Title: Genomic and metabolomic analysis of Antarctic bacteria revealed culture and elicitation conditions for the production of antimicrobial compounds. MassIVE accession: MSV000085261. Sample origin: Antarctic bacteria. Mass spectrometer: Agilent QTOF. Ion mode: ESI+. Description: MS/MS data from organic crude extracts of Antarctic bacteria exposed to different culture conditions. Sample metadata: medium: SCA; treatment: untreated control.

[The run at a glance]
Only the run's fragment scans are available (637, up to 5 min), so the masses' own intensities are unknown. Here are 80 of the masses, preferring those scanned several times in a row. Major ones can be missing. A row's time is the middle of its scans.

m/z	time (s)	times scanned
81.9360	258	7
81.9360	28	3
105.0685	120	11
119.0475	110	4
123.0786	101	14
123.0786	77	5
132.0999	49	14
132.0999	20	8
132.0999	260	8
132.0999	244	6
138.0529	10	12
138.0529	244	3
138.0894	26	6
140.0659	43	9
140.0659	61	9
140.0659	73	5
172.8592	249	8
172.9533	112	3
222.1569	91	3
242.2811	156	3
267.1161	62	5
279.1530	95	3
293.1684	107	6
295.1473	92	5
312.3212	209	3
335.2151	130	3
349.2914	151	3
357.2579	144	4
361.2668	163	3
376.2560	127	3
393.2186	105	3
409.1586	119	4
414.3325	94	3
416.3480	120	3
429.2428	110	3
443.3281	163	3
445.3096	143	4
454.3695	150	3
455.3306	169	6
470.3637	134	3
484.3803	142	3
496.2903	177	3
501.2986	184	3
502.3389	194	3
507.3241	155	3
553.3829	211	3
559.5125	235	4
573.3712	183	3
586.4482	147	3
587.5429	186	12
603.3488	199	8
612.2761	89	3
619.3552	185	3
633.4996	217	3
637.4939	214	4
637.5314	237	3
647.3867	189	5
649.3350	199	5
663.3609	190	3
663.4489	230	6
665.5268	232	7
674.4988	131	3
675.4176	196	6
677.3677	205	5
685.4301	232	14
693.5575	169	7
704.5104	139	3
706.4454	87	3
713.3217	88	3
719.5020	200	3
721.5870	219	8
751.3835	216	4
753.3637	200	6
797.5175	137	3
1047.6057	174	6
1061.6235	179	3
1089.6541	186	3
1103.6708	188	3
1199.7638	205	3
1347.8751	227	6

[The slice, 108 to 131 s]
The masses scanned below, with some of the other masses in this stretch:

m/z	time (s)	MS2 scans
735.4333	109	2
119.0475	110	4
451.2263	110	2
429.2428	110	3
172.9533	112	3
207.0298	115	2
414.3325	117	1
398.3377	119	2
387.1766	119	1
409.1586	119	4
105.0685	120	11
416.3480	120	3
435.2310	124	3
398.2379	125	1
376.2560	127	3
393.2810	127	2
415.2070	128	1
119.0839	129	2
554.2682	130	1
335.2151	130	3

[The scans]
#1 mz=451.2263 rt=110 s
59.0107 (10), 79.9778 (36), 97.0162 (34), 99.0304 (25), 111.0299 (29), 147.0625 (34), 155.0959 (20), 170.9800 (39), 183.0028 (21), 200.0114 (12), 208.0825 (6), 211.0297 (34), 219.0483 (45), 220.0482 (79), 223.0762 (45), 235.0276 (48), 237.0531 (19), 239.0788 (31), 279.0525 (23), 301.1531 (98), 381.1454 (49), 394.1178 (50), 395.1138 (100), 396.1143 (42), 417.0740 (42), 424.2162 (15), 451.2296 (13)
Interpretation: Ion formula C22H36NaO8+; adduct and structure open. Another ion of the same compound would help confirm this. Some main peaks are unassigned, so the spectrum may be mixed.

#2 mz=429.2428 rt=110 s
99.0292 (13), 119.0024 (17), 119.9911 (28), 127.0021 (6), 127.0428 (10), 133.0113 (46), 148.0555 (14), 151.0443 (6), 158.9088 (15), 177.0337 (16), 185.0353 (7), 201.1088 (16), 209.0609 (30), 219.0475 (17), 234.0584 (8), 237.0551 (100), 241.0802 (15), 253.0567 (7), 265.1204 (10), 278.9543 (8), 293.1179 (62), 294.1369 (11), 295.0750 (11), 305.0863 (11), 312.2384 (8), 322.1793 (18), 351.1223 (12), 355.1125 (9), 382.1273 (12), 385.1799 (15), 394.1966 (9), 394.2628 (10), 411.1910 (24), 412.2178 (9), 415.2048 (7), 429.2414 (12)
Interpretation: Best ion formula, uncertain: C22H37O8+. This scan alone may not settle the call. Some main peaks are unassigned, so the spectrum may be mixed.

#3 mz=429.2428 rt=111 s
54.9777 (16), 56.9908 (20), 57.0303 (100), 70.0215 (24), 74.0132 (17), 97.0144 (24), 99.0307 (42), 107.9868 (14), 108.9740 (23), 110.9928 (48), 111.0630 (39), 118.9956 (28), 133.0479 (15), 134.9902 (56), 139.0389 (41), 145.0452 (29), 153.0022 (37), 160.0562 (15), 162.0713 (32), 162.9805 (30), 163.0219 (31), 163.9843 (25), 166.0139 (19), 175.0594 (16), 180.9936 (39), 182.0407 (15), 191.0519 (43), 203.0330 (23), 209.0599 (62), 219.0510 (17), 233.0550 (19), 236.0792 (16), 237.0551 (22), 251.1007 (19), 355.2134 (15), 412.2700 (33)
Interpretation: Best ion formula, uncertain: C22H37O8+. This scan alone may not settle the call. Some main peaks are unassigned, so the spectrum may be mixed.

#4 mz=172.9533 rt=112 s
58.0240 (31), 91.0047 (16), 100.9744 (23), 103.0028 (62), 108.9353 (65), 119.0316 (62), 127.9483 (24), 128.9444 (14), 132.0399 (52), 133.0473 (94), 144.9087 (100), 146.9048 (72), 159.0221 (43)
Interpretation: Best ion formula, uncertain: C7H3Cl2O+. This scan alone may not settle the call. Some main peaks are unassigned, so the spectrum may be mixed.

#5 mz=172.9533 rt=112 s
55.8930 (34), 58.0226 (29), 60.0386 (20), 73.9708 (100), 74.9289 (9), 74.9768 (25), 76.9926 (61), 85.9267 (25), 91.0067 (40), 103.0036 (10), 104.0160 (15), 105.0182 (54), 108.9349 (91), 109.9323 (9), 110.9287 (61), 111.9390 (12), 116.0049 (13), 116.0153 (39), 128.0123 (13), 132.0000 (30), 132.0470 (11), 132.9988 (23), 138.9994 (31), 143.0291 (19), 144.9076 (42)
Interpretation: Likely inorganic or metal-containing ion. This scan alone may not settle the call.

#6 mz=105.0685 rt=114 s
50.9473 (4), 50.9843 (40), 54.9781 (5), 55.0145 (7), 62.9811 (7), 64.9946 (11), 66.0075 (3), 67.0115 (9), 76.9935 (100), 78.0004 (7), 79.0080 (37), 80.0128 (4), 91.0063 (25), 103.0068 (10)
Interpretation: Ion formula C8H9+; adduct and structure open. This scan alone may not settle the call. Some main peaks are unassigned, so the spectrum may be mixed.

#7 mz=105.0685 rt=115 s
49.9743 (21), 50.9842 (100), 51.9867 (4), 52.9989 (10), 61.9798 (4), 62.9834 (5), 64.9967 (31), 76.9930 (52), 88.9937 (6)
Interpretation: Ion formula C8H9+; adduct and structure open. This scan alone may not settle the call. Some main peaks are unassigned, so the spectrum may be mixed.

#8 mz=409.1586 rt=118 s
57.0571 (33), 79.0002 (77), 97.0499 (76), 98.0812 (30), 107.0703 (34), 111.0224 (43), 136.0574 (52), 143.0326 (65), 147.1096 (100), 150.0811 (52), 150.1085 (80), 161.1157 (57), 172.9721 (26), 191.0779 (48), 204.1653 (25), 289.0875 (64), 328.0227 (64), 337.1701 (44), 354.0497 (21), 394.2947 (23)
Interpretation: Best ion formula, uncertain: C22H26NaO6+. This scan alone may not settle the call.

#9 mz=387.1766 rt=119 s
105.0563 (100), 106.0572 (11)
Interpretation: Best ion formula, uncertain: C22H27O6+. This scan alone may not settle the call. Some main peaks are unassigned, so the spectrum may be mixed.

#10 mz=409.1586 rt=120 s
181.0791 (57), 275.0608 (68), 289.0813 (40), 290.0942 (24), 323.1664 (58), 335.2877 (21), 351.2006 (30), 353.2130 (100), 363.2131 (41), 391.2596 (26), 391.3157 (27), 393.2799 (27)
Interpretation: Best ion formula, uncertain: C22H26NaO6+. This scan alone may not settle the call.

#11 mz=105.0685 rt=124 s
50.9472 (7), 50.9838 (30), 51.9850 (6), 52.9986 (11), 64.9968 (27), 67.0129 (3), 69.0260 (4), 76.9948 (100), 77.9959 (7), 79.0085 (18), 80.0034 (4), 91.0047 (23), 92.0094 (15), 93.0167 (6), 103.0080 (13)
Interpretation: Best ion formula, uncertain: C8H9+. This scan alone may not settle the call. Some main peaks are unassigned, so the spectrum may be mixed.

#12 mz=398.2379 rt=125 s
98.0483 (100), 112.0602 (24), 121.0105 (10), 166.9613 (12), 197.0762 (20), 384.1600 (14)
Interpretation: [M+Na]+ of C21H33N3O3; best candidate, uncertain: CC(C)(C)C(=O)Nc1cc(NC(=O)C(C)(C)C)cc(NC(=O)C(C)(C)C)c1. Another ion of the same compound would help confirm this.

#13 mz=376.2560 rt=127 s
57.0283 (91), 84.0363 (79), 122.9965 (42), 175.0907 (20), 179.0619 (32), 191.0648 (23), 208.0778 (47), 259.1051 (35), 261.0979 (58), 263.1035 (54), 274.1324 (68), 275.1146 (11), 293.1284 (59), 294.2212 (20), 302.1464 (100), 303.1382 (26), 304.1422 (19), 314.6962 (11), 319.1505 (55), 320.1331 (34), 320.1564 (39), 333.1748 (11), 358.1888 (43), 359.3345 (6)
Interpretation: Elutes with scan 12, and together they fit one molecule, C21H33N3O3, as [M+Na]+ there and [M+H]+ here. The ion is then C21H34N3O3+.

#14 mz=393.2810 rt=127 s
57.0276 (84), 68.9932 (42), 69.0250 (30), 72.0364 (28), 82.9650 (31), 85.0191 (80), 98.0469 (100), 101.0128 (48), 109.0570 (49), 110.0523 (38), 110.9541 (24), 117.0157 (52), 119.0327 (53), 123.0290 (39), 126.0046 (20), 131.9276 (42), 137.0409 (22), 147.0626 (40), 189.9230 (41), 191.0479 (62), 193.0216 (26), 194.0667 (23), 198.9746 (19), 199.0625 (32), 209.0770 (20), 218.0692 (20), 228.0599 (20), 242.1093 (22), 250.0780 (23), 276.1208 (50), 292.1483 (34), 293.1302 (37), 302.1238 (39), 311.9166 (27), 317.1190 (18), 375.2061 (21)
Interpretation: Comes out with scan 12, and together they fit one molecule, C21H33N3O3, as [M+Na]+ there and [M+NH4]+ here. That would make the ion C21H37N4O3+.

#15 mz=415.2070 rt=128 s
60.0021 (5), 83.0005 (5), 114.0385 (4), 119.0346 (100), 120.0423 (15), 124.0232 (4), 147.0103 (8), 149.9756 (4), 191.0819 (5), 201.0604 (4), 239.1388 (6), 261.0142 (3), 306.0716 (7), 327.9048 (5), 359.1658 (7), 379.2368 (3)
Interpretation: Best ion formula, uncertain: C24H31O6+. This scan alone may not settle the call.
Assigned peaks:
  119.0346 C4H7O4+

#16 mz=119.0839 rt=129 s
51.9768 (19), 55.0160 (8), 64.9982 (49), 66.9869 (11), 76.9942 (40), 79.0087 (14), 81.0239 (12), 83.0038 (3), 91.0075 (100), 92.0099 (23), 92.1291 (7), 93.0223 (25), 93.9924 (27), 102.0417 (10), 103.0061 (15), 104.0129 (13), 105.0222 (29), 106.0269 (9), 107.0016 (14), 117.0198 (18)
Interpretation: Ion formula C9H11+; adduct and structure open. This scan alone may not settle the call. Some main peaks are unassigned, so the spectrum may be mixed.

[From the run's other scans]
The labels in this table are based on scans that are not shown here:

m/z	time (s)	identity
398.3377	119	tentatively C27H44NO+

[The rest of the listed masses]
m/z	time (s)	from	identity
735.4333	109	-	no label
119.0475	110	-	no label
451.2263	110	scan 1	probably C22H36NaO8+ (the spectrum may be mixed)
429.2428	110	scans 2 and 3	tentatively C22H37O8+ (the spectrum may be mixed)
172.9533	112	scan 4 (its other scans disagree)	tentatively C7H3Cl2O+ (the spectrum may be mixed)
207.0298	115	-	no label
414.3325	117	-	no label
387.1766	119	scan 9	tentatively C22H27O6+ (the spectrum may be mixed)
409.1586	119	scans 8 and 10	tentatively C22H26NaO6+
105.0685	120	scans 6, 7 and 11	probably C8H9+ (the spectrum may be mixed)
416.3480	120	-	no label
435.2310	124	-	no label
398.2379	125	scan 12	tentatively CC(C)(C)C(=O)Nc1cc(NC(=O)C(C)(C)C)cc(NC(=O)C(C)(C)C)c1, C21H33N3O3 [M+Na]+, usually a lab contaminant
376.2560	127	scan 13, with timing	probably [M+H]+ of the molecule that gives 398.2379 (C21H33N3O3), usually a lab contaminant
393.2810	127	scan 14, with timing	probably [M+NH4]+ of the molecule that gives 398.2379 (C21H33N3O3), usually a lab contaminant
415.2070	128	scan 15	tentatively C24H31O6+
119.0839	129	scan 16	probably C9H11+ (the spectrum may be mixed)
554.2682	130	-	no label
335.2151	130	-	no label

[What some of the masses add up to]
- At 125 s, 3 masses probably come from one molecule, tentatively CC(C)(C)C(=O)Nc1cc(NC(=O)C(C)(C)C)cc(NC(=O)C(C)(C)C)c1 (C21H33N3O3), usually a lab contaminant: 398.2379 [M+Na]+, 376.2560 [M+H]+ and 393.2810 [M+NH4]+.